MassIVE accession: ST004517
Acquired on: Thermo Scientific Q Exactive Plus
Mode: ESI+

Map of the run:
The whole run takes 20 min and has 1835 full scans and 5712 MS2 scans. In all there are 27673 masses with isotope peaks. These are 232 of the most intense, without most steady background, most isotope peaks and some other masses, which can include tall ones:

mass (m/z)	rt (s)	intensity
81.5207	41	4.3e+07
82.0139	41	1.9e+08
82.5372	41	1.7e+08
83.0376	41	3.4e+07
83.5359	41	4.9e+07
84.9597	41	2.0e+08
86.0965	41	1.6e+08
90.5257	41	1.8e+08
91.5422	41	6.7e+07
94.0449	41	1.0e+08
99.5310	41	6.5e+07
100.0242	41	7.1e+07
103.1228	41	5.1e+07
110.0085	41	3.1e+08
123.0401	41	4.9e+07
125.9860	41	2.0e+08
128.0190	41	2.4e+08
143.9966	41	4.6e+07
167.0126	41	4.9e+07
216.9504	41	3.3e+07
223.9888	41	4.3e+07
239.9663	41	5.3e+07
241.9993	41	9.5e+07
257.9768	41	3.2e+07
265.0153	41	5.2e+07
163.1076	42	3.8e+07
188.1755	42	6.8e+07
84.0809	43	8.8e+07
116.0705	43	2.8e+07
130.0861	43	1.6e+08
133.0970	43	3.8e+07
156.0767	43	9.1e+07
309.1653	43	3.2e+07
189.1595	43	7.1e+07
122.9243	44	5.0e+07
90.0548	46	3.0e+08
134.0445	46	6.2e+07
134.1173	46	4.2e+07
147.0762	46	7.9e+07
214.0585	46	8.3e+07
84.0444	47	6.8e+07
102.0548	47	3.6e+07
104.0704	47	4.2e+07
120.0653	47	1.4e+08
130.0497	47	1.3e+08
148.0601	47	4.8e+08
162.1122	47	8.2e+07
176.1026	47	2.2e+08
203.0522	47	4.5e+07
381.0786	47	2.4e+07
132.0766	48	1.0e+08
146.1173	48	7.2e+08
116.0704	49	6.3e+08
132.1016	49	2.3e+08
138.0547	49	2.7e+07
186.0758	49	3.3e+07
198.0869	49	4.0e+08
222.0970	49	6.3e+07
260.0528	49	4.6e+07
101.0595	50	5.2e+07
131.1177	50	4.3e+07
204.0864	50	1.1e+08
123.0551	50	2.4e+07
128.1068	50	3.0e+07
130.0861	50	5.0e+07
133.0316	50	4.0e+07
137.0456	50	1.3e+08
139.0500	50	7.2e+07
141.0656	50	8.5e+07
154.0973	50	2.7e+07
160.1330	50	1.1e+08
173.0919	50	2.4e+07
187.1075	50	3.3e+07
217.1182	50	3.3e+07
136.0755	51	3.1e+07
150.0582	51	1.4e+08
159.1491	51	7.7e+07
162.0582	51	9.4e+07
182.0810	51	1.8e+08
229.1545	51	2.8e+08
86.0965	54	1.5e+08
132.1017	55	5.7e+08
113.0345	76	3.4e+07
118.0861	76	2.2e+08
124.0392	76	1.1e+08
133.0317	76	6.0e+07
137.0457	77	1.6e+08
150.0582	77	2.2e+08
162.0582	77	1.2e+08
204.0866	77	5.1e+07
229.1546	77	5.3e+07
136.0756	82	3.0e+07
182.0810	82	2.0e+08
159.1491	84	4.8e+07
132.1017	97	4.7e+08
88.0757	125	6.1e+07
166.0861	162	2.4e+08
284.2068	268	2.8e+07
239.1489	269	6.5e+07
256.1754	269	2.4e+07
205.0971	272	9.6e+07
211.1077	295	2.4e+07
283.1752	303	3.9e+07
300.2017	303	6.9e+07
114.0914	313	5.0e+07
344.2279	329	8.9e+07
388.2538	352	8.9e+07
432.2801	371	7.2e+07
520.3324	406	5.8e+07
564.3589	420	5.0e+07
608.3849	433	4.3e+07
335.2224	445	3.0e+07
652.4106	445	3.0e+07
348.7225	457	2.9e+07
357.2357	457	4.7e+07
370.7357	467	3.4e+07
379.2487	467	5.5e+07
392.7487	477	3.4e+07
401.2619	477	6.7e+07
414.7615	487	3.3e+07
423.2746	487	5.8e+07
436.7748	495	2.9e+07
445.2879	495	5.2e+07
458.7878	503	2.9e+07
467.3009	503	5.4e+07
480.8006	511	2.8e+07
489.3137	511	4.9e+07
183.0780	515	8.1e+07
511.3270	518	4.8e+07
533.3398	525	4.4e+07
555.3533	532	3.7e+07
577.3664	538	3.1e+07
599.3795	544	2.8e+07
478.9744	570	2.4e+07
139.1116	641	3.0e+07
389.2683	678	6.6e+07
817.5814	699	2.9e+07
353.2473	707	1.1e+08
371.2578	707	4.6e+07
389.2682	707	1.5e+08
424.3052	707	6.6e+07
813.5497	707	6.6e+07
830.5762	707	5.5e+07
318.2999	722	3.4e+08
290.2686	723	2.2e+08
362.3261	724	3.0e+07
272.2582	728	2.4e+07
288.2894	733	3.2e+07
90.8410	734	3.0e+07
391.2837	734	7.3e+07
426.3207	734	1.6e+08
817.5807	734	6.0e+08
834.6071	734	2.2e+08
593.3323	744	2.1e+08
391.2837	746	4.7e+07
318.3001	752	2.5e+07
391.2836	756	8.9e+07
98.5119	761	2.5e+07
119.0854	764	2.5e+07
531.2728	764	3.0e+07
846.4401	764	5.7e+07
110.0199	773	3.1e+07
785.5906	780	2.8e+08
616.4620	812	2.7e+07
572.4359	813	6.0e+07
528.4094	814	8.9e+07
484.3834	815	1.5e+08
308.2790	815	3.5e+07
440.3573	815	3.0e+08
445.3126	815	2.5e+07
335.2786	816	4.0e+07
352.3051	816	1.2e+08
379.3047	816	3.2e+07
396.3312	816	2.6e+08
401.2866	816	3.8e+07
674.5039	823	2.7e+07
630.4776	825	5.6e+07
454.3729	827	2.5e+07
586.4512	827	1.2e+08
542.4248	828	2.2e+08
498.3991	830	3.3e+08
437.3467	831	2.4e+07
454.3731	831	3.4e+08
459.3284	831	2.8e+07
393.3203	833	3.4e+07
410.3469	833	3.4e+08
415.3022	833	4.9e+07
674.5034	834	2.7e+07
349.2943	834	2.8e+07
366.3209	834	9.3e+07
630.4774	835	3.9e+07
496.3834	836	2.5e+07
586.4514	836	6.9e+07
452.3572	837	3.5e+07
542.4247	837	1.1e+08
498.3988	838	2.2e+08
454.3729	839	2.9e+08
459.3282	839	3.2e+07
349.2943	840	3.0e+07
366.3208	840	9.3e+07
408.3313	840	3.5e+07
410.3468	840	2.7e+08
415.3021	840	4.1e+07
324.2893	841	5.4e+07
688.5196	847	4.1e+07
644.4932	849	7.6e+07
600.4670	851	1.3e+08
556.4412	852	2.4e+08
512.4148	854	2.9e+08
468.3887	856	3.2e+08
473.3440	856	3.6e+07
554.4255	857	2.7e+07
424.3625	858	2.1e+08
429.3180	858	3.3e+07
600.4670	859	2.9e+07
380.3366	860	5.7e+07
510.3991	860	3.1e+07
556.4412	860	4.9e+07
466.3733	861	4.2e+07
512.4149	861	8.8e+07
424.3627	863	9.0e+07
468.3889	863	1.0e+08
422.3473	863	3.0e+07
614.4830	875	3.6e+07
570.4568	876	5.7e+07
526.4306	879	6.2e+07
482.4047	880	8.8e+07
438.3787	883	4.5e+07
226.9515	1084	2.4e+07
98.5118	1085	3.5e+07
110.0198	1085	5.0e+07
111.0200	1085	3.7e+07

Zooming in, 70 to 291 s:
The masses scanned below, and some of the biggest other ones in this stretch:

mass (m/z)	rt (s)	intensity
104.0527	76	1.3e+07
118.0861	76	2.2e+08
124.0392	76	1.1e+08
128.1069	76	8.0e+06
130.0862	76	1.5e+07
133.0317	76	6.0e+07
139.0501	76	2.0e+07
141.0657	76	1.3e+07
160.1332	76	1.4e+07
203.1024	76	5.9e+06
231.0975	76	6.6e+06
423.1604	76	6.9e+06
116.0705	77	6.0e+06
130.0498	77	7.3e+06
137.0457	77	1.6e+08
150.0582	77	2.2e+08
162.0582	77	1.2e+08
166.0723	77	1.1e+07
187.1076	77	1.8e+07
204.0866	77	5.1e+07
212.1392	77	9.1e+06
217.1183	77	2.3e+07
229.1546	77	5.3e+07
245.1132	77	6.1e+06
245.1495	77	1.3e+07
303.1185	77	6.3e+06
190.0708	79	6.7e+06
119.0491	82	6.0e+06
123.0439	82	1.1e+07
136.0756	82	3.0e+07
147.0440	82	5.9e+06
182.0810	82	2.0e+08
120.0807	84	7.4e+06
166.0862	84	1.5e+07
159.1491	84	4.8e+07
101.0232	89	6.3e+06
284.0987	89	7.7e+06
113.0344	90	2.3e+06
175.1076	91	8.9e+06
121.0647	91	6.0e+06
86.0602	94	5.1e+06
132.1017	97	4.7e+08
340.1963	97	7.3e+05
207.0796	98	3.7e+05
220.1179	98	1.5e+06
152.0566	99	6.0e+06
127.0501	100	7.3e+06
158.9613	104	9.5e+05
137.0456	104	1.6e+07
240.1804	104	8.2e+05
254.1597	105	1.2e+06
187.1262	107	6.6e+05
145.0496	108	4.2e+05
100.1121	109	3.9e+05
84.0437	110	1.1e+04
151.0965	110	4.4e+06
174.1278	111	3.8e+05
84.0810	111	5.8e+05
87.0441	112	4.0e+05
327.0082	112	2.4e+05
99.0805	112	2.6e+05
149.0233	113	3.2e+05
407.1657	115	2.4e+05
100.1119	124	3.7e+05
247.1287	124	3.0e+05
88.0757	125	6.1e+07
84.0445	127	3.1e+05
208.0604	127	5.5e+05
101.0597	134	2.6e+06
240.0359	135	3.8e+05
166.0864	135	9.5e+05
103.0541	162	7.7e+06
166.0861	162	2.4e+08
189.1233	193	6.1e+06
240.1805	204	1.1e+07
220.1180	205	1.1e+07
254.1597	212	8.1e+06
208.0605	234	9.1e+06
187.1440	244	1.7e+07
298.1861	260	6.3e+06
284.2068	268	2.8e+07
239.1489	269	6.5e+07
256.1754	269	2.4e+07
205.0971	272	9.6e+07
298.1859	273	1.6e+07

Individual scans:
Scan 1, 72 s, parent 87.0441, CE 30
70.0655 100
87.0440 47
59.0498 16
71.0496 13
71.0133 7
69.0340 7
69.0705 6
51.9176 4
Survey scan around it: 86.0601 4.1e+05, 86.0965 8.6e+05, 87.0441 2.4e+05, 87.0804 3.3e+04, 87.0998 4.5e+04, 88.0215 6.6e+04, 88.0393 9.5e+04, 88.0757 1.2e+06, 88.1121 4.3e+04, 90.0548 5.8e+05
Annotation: Precursor loses CO to 59.0498. Low-mass fragments fit 71.0496 C4H7O+, 71.0133 C3H3O2+, 69.0340 C4H5O+, 59.0498 C3H7O+. Formula: undetermined. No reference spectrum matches.

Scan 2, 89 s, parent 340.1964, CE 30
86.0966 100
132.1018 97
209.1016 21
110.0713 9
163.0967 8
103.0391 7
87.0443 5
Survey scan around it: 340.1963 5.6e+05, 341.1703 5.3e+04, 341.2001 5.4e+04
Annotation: Best ion formula, uncertain: C14H30NO8+. (p = 0.66).
Fragment ions: 86.0966 = C5H12N+; 87.0443 = C4H7O2+; 103.0391 = C4H7O3+; 132.1018 = C6H14NO2+; 163.0967 = C7H15O4+; 209.1016 = C8H17O6+

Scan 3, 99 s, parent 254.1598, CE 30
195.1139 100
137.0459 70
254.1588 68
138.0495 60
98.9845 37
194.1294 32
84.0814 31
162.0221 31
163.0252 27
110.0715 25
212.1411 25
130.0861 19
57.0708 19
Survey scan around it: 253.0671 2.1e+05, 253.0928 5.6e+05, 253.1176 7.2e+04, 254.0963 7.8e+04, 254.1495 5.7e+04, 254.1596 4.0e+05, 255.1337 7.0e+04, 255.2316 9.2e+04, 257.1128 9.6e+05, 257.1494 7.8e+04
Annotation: Low-mass fragments fit 137.0459 C5H5N4O+, 110.0715 C5H8N3+, 84.0814 C5H10N+. Formula: undetermined. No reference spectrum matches.

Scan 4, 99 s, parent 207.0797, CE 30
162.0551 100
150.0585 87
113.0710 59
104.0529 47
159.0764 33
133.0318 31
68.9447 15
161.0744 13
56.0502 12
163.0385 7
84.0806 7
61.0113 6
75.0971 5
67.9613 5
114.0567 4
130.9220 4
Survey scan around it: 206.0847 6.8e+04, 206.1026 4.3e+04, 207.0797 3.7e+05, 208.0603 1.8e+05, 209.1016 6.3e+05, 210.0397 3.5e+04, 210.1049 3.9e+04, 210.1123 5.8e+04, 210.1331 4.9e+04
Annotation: Likely Glycylmethionine, CSCCC(NC(=O)CN)C(=O)O or a close isomer (C7H14N2O3S, [M+H]+). (p = 0.80). Likely class: Carboxylic acids and derivatives.
Fragment ions: 56.0502 = C3H6N+; 61.0113 = C2H5S+; 84.0806 = C5H10N+; 104.0529 = C4H10NS+; 113.0710 = C5H9N2O+ (C2H6O2S lost); 133.0318 = C5H9O2S+ (C2H6N2O lost); 150.0585 = C5H12NO2S+ (C2H3NO lost); 159.0764 = C6H11N2O3+ (CH4S lost); 161.0744 = C6H13N2OS+ (CH2O2 lost)

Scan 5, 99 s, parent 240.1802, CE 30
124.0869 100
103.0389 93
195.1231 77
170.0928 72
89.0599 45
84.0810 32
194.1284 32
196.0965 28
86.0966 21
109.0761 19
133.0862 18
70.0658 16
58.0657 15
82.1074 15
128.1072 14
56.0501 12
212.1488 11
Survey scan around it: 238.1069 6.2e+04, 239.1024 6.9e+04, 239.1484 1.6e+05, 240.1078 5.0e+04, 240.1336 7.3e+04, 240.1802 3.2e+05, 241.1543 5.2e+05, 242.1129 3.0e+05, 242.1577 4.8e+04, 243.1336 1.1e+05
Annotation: The ion is C10H26NO5+. (p = 0.97). Likely class: Organooxygen compounds. A better scan would help confirm this.
Fragment ions: 89.0599 = C4H9O2+; 103.0389 = C4H7O3+; 195.1231 = C8H19O5+ (C2H7N lost)

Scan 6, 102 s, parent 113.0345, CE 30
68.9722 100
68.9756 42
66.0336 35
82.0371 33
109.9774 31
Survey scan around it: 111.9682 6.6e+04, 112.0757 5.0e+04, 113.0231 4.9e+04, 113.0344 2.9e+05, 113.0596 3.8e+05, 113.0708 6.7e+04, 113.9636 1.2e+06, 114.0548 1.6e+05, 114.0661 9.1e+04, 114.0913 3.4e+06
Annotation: Best ion formula, uncertain: C4H5N2O2+. Much of the strong signal is not assigned to this ion. The spectrum may be mixed.

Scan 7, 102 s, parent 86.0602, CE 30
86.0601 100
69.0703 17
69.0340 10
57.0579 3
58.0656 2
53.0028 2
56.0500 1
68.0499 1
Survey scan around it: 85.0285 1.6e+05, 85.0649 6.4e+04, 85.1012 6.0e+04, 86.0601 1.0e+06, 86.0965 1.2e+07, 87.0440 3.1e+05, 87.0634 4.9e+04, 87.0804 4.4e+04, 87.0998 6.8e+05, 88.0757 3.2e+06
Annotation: Likely formula C4H7NO ([M+H]+, ion C4H8NO+). The spectrum may be mixed.

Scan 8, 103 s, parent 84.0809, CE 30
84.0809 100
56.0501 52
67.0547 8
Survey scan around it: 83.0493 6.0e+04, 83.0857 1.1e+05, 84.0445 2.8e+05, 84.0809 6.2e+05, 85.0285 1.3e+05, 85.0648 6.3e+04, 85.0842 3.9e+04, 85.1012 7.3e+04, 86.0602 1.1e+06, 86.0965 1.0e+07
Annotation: Likely formula C5H9N ([M+H]+, ion C5H10N+). (p = 0.74).
Possible structures for C5H11NO [M+H-H2O]+ (probability): Prolinol, OCC1CCCN1: 18%; not listed: 82%
Fragment ions: 56.0501 = C3H6N+ (C2H4 lost); 67.0547 = C5H7+ (NH3 lost); 84.0809 = C5H10N+ precursor

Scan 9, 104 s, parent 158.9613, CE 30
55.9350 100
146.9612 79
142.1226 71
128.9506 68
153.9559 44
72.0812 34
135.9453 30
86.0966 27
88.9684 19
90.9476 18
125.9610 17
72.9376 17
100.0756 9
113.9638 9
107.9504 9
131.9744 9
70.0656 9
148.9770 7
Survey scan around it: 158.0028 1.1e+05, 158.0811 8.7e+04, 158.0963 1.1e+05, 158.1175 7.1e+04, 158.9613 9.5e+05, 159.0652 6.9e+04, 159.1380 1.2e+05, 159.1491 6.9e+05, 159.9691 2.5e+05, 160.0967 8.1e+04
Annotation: Likely inorganic or metal-containing ion. (p = 0.80) The spectrum may be mixed.

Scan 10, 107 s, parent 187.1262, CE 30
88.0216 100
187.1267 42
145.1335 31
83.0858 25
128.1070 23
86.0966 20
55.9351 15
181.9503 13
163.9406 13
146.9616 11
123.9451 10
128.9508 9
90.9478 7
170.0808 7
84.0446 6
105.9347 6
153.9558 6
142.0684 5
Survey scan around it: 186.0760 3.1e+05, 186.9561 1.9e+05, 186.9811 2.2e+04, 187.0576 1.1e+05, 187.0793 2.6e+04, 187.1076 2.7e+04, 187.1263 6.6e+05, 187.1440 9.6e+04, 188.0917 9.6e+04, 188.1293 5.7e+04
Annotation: [M+H]+ of C9H18N2S; best candidate, uncertain: 3-cyclohexyl-1,1-dimethylthiourea, CN(C)C(=S)NC1CCCCC1. A better scan would help confirm this. (p = 0.53).
Possible structures for C9H18N2S [M+H]+ (probability): 3-cyclohexyl-1,1-dimethylthiourea, CN(C)C(=S)NC1CCCCC1: 53%; not listed: 47%
Fragment ions: 83.0858 = C6H11+; 86.0966 = C5H12N+; 88.0216 = C3H6NS+ (C6H13N lost); 142.0684 = C7H12NS+ (C2H7N lost); 187.1267 = C9H19N2S+ precursor

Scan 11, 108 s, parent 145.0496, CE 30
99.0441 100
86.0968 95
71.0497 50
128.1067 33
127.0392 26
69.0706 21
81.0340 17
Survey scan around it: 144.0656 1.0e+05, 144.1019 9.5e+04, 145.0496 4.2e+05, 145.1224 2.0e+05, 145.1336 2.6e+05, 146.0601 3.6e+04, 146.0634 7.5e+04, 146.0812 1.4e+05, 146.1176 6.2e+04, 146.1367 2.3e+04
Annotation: Precursor loses CH2O2 to 99.0441, C2H2O3 to 71.0497. Low-mass fragments fit 127.0392 C6H7O3+, 99.0441 C5H7O2+, 81.0340 C5H5O+, 71.0497 C4H7O+. Formula: undetermined. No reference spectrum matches. The spectrum may be mixed.

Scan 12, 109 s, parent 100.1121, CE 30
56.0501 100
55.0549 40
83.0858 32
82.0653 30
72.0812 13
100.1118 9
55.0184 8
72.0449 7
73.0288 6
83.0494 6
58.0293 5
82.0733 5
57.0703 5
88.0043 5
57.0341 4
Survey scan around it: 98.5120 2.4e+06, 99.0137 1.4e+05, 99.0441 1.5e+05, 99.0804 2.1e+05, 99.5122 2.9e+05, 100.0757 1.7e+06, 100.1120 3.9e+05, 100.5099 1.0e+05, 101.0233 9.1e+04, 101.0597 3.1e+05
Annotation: Likely formula C6H13N ([M+H]+, ion C6H14N+). A better scan would help confirm this. (p = 0.93) The spectrum may be mixed.
Possible structures for C6H13N [M+H]+ (probability): Cyclohexylamine, NC1CCCCC1: 19%; 4-Methylpiperidine, CC1CCNCC1: 8%; Hexamethyleneimine, C1CCCNCC1: 3%; not listed: 70%
Fragment ions: 55.0549 = C4H7+ (C2H7N lost); 56.0501 = C3H6N+ (C3H8 lost); 57.0703 = C4H9+ (C2H5N lost); 72.0812 = C4H10N+ (C2H4 lost); 83.0858 = C6H11+ (NH3 lost); 100.1118 = C6H14N+ precursor

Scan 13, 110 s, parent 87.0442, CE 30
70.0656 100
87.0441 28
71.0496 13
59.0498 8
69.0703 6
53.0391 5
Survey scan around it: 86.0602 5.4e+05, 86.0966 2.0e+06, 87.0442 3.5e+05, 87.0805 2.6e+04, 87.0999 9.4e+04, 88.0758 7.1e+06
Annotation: Low-mass fragments fit 71.0496 C4H7O+, 59.0498 C3H7O+. Formula: undetermined. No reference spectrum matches.

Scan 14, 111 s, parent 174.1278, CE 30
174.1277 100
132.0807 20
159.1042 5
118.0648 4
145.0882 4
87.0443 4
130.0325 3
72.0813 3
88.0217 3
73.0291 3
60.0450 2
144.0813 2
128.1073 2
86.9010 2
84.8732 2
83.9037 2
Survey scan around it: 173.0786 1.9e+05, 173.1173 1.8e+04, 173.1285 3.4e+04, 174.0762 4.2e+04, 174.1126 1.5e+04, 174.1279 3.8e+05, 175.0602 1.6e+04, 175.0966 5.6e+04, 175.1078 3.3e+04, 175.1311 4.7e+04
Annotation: [M+H]+ of C12H15N; best candidate, uncertain: 2,2,4-Trimethyl-1,2-dihydroquinoline, CC1=CC(C)(C)Nc2ccccc21. (p = 0.63). Likely class: Quinolines and derivatives.
Possible structures for C12H15N [M+H]+ (probability): 2,2,4-Trimethyl-1,2-dihydroquinoline, CC1=CC(C)(C)Nc2ccccc21: 63%; not listed: 37%
Fragment ions: 72.0813 = C4H10N+; 118.0648 = C8H8N+ (C4H8 lost); 132.0807 = C9H10N+ (C3H6 lost); 144.0813 = C10H10N+ (C2H6 lost); 145.0882 = C10H11N+•; 159.1042 = C11H13N+•; 174.1277 = C12H16N+ precursor

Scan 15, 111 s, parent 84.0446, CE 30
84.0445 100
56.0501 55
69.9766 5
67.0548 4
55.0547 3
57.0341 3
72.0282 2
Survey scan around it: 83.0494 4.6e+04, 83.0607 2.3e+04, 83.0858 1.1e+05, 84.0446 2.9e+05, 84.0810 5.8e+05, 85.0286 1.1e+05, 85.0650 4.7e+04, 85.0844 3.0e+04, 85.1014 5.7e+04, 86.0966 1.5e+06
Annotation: Likely formula C4H5NO ([M+H]+, ion C4H6NO+). A better scan would help confirm this. (p = 0.75) The spectrum may be mixed.
Fragment ions: 56.0501 = C3H6N+ (CO lost); 57.0341 = C3H5O+ (HCN lost); 84.0445 = C4H6NO+ precursor

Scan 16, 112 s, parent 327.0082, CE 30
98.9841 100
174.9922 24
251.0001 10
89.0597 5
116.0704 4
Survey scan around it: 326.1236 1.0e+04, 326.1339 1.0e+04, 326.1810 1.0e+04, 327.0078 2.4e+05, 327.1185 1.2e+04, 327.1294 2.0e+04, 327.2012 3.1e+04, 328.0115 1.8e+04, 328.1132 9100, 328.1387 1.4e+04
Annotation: Best ion formula, uncertain: C9H19Cl3O4P+. (p = 0.80).
Possible structures for C9H18Cl3O4P [M+H]+ (probability): Tris(2-chloropropyl) phosphate, CC(Cl)COP(=O)(OCC(C)Cl)OCC(C)Cl: 19%; Tris(1-chloro-2-propyl)phosphate, CC(CCl)OP(=O)(OC(C)CCl)OC(C)CCl: 17%; bis(1-chloropropan-2-yl) 2-chloropropyl phosphate, CC(Cl)COP(=O)(OC(C)CCl)OC(C)CCl: 6%; 1-chloropropan-2-yl bis(2-chloropropyl) phosphate, CC(Cl)COP(=O)(OCC(C)Cl)OC(C)CCl: 4%; Tris(3-chloropropyl) phosphate, O=P(OCCCCl)(OCCCCl)OCCCCl: 4%; not listed: 50%

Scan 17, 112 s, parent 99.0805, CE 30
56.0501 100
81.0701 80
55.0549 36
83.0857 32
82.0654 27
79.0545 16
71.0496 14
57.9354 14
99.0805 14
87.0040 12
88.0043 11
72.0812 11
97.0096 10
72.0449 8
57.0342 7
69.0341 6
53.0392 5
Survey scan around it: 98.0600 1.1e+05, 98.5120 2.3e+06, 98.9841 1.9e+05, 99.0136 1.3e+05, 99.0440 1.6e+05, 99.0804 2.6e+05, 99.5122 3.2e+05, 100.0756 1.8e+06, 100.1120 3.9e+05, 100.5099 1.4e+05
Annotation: Likely formula C6H10O ([M+H]+, ion C6H11O+). The spectrum may be mixed.

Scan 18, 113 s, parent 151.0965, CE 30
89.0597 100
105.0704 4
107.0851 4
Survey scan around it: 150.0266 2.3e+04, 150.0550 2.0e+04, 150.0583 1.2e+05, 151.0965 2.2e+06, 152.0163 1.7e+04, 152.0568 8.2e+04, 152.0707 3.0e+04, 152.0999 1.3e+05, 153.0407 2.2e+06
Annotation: [M+H]+ of C6H14O4; best candidate, uncertain: Triethylene glycol, OCCOCCOCCO. (p = 0.60). Likely class: Organooxygen compounds.
Possible structures for C6H14O4 [M+H]+ (probability): Triethylene glycol, OCCOCCOCCO: 60%; not listed: 40%
Fragment ions: 89.0597 = C4H9O2+ (C2H6O2 lost)

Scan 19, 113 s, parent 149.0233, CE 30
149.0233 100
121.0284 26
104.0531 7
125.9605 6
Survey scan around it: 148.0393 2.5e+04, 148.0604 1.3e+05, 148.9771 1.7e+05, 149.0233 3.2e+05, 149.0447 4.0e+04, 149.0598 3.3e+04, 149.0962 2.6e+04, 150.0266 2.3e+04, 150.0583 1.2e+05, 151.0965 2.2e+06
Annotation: The ion is C8H5O3+. (p = 0.96).
Fragment ions: 121.0284 = C7H5O2+ (CO lost); 149.0233 = C8H5O3+ precursor

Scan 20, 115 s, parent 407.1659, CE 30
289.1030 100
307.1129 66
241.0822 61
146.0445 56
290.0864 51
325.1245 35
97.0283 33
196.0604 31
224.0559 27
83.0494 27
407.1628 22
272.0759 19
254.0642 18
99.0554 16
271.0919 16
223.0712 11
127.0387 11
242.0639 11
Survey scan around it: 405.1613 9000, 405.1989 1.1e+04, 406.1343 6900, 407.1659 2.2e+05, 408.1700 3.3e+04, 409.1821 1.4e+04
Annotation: Tentatively 2-(propanoylamino)pentanedioic acid, CCC(=O)NC(CCC(=O)O)C(=O)O or a related isomer (C8H13NO5, [2M+H]+). (p = 0.52). Likely class: Carboxylic acids and derivatives. Another ion of the same compound would help confirm this.
Fragment ions: 83.0494 = C5H7O+; 97.0283 = C5H5O2+; 99.0554 = C4H7N2O+; 127.0387 = C6H7O3+; 146.0445 = C5H8NO4+; 196.0604 = C9H10NO4+; 223.0712 = C10H11N2O4+; 241.0822 = C10H13N2O5+; 271.0919 = C11H15N2O6+; 272.0759 = C11H14NO7+; 289.1030 = C11H17N2O7+; 290.0864 = C11H16NO8+; 307.1129 = C11H19N2O8+; 325.1245 = C11H21N2O9+ (C5H6O lost); 407.1628 = C16H27N2O10+ precursor

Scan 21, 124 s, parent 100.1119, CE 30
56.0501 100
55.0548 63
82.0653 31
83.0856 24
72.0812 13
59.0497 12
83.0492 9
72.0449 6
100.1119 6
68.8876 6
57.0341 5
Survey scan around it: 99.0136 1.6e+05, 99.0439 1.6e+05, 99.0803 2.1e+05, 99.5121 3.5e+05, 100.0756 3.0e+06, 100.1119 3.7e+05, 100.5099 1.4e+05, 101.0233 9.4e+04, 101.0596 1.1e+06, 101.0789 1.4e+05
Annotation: Likely formula C6H13N ([M+H]+, ion C6H14N+). (p = 0.97).
Possible structures for C6H13N [M+H]+ (probability): Cyclohexylamine, NC1CCCCC1: 44%; not listed: 56%
Fragment ions: 55.0548 = C4H7+ (C2H7N lost); 56.0501 = C3H6N+ (C3H8 lost); 72.0812 = C4H10N+ (C2H4 lost); 83.0856 = C6H11+ (NH3 lost); 100.1119 = C6H14N+ precursor

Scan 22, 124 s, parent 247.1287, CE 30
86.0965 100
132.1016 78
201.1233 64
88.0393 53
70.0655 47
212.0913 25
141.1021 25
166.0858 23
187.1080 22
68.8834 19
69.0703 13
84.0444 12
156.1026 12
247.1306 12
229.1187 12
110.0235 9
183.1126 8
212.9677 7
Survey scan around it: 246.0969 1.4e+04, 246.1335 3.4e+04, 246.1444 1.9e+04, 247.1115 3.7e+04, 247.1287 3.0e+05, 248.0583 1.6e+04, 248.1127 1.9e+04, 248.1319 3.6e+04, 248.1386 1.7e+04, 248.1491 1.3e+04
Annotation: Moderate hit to aspartylleucine, CC(C)CC(NC(=O)C(N)CC(=O)O)C(=O)O; C10H18N2O5 as [M+H]+. The formula is firmer than the structure. Class: Organic acids and derivatives / Carboxylic acids and derivatives.
Fragment ions: 69.0703 = C5H9+; 70.0655 = C4H8N+; 84.0444 = C4H6NO+; 86.0965 = C5H12N+; 88.0393 = C3H6NO2+; 110.0235 = C5H4NO2+; 132.1016 = C6H14NO2+; 141.1021 = C7H13N2O+; 156.1026 = C8H14NO2+ (C2H5NO3 lost); 166.0858 = C9H12NO2+; 183.1126 = C9H15N2O2+ (CH2O2 + H2O lost); 187.1080 = C8H15N2O3+ (C2H4O2 lost); 201.1233 = C9H17N2O3+ (CH2O2 lost); 212.0913 = C10H14NO4+ (H2O + NH3 lost); 229.1187 = C10H17N2O4+ (H2O lost); 247.1306 = C10H19N2O5+ precursor

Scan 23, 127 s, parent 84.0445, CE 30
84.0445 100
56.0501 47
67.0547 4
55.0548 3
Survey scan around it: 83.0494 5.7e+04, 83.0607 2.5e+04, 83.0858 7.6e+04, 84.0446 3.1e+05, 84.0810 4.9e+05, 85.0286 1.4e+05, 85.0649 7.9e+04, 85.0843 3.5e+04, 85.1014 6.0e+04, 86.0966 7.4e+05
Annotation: The ion is C4H6NO+. May be an in-source fragment. (p = 0.99).
Fragment ions: 56.0501 = C3H6N+ (CO lost); 84.0445 = C4H6NO+ precursor

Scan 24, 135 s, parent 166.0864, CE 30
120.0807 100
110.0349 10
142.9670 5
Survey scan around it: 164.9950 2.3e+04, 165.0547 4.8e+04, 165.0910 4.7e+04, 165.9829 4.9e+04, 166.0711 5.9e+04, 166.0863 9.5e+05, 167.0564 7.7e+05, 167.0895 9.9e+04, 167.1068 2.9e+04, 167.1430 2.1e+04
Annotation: The ion is C9H12NO2+. (p = 1.00). Likely class: Carboxylic acids and derivatives.
Fragment ions: 120.0807 = C8H10N+ (CH2O2 lost)

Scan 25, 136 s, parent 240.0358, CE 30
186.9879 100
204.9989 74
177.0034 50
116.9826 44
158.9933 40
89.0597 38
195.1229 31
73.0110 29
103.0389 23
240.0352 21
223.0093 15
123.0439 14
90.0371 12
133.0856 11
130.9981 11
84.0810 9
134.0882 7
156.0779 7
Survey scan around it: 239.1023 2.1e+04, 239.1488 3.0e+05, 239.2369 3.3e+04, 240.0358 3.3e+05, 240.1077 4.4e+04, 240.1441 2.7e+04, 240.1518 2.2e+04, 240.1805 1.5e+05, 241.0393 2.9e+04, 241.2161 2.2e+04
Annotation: Likely formula C7H10O4S2 ([M+NH4]+, ion C7H14NO4S2+). (p = 0.84).
Fragment ions: 73.0110 = C3H5S+; 89.0597 = C4H9O2+; 103.0389 = C4H7O3+; 116.9826 = C4H5S2+; 123.0439 = C7H7O2+; 130.9981 = C5H7S2+; 158.9933 = C6H7OS2+; 177.0034 = C6H9O2S2+ (CH5NO2 lost); 186.9879 = C7H7O2S2+ (2 H2O + NH3 lost); 204.9989 = C7H9O3S2+ (H2O + NH3 lost); 223.0093 = C7H11O4S2+ (NH3 lost); 240.0352 = C7H14NO4S2+ precursor

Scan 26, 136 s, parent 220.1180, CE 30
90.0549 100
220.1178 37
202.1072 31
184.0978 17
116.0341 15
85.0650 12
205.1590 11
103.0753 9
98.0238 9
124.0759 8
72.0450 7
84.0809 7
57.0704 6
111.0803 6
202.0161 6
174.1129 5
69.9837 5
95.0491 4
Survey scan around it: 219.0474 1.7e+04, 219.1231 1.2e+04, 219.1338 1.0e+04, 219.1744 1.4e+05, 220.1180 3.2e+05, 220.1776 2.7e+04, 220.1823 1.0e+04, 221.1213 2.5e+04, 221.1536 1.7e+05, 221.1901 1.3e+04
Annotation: Putatively pantothenic acid (C9H17NO5, [M+H]+): O=C(O)CCNC(=O)C(O)C(C)(C)CO. (Organic oxygen compounds / Organooxygen compounds).
Fragment ions: 57.0704 = C4H9+; 72.0450 = C3H6NO+; 85.0650 = C5H9O+; 90.0549 = C3H8NO2+; 95.0491 = C6H7O+; 98.0238 = C4H4NO2+; 103.0753 = C5H11O2+ (*C(O)C(C)(C)CO); 116.0341 = C4H6NO3+ (*C(=O)NCCC(=O)O); 124.0759 = C7H10NO+; 174.1129 = C8H16NO3+ (CH2O2 lost); 202.1072 = C9H16NO4+ (H2O lost); 220.1178 = C9H18NO5+ precursor

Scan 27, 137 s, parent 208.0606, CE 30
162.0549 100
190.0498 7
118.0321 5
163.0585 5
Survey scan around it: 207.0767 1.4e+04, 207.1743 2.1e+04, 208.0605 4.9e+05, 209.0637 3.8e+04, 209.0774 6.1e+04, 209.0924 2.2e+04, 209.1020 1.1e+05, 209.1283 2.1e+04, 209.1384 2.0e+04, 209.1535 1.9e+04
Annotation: Likely formula C10H9NO4 ([M+H]+, ion C10H10NO4+). (p = 0.90).
Fragment ions: 162.0549 = C9H8NO2+ (CH2O2 lost); 190.0498 = C10H8NO3+ (H2O lost)

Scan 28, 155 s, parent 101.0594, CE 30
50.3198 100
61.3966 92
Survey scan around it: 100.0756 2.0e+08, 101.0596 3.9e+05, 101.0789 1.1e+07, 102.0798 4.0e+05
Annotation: Best ion formula, uncertain: C5H9O2+. A better scan would help confirm this. Much of the strong signal is not assigned to this ion. The spectrum may be mixed.

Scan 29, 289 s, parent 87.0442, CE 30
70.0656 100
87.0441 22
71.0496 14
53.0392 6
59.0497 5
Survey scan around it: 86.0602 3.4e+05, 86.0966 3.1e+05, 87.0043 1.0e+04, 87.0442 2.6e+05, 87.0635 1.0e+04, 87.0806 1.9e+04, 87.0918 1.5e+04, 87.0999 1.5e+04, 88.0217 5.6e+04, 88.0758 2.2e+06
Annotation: Low-mass fragments fit 71.0496 C4H7O+, 59.0497 C3H7O+, 53.0392 C4H5+. Formula: undetermined. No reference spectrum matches.

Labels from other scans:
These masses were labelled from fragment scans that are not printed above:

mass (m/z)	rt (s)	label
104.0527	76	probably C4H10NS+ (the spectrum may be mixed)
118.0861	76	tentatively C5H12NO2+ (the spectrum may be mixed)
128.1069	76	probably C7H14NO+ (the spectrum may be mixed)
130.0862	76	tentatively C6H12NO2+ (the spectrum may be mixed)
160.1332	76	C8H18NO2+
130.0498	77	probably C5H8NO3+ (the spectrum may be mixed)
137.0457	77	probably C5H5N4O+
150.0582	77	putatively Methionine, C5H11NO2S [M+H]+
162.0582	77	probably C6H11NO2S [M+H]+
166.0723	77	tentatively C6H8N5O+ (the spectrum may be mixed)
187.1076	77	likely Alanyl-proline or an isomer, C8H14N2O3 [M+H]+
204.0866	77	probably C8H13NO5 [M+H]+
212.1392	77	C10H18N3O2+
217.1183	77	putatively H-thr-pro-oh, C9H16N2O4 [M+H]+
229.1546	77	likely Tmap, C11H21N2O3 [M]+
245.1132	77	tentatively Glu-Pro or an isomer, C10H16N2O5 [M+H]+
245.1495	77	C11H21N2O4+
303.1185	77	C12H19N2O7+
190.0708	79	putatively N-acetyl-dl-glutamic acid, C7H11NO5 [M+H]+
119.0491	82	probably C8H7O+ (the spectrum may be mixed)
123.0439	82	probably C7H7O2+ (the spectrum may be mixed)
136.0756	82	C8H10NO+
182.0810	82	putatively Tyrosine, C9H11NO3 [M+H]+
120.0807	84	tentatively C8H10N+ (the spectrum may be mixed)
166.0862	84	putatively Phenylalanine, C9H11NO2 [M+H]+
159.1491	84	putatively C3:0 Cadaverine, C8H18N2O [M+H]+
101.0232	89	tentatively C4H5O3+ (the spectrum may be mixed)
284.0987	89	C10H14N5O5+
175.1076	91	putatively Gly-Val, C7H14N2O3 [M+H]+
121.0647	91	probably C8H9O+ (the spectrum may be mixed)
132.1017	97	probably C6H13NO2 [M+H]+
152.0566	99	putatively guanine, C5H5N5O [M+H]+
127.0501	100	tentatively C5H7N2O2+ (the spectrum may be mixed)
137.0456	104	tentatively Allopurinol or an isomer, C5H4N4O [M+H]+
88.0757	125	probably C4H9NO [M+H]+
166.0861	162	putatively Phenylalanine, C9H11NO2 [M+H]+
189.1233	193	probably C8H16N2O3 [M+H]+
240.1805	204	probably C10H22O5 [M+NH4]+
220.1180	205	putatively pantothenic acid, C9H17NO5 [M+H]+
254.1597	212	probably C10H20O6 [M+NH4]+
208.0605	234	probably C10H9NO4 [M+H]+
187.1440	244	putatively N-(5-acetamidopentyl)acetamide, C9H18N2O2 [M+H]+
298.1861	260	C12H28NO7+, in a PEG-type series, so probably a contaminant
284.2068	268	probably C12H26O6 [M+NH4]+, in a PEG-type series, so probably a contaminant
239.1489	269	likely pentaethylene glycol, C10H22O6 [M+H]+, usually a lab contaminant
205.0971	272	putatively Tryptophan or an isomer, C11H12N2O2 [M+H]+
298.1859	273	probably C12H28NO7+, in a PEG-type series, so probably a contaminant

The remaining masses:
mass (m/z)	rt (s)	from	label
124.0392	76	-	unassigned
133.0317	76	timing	probably [M+H-NH3]+ of the molecule that gives 150.0582 (putatively Methionine)
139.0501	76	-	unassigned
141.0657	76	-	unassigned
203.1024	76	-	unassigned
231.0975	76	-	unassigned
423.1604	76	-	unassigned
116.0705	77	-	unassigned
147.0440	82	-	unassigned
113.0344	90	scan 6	tentatively C4H5N2O2+ (the spectrum may be mixed)
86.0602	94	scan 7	probably C4H7NO [M+H]+ (the spectrum may be mixed)
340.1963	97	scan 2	tentatively C14H30NO8+
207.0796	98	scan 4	likely Glycylmethionine or an isomer, C7H14N2O3S [M+H]+
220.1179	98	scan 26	putatively pantothenic acid, C9H17NO5 [M+H]+
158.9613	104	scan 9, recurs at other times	probably an inorganic or metal-containing ion (perhaps background, or a peak's tail)
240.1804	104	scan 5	probably C10H26NO5+
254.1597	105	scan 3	unassigned
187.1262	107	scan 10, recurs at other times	tentatively 3-cyclohexyl-1,1-dimethylthiourea, C9H18N2S [M+H]+ (perhaps background, or a peak's tail)
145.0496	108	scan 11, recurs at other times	unassigned (perhaps background, or a peak's tail)
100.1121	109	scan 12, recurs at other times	probably C6H13N [M+H]+ (the spectrum may be mixed) (perhaps background, or a peak's tail)
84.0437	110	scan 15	probably C4H5NO [M+H]+ (the spectrum may be mixed)
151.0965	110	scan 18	tentatively Triethylene glycol, C6H14O4 [M+H]+, usually a lab contaminant
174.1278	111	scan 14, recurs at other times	tentatively 2,2,4-Trimethyl-1,2-dihydroquinoline, C12H15N [M+H]+, usually a lab contaminant (perhaps background, or a peak's tail)
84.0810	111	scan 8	probably C5H9N [M+H]+
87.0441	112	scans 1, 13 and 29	unassigned
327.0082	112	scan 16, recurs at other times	tentatively C9H19Cl3O4P+ (perhaps background, or a peak's tail)
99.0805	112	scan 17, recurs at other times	probably C6H10O [M+H]+ (the spectrum may be mixed) (perhaps background, or a peak's tail)
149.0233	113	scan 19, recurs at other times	C8H5O3+ (perhaps background, or a peak's tail)
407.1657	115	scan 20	tentatively 2-(propanoylamino)pentanedioic acid or an isomer, C8H13NO5 [2M+H]+
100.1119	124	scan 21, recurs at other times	probably C6H13N [M+H]+ (perhaps background, or a peak's tail)
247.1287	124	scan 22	tentatively aspartylleucine or an isomer, C10H18N2O5 [M+H]+
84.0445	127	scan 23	C4H6NO+
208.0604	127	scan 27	probably C10H9NO4 [M+H]+
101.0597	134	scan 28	tentatively C5H9O2+ (the spectrum may be mixed)
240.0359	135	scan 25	probably C7H10O4S2 [M+NH4]+
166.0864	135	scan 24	C9H12NO2+
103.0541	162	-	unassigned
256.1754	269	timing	probably [M+NH4]+ of the molecule that gives 239.1489 (likely pentaethylene glycol), usually a lab contaminant

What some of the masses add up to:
- At 77 s, 2 masses probably come from one molecule, putatively Methionine (C5H11NO2S): 150.0582 [M+H]+ and 133.0317 [M+H-NH3]+.
- At 269 s, 2 masses probably come from one molecule, likely pentaethylene glycol (C10H22O6), usually a lab contaminant: 239.1489 [M+H]+ and 256.1754 [M+NH4]+.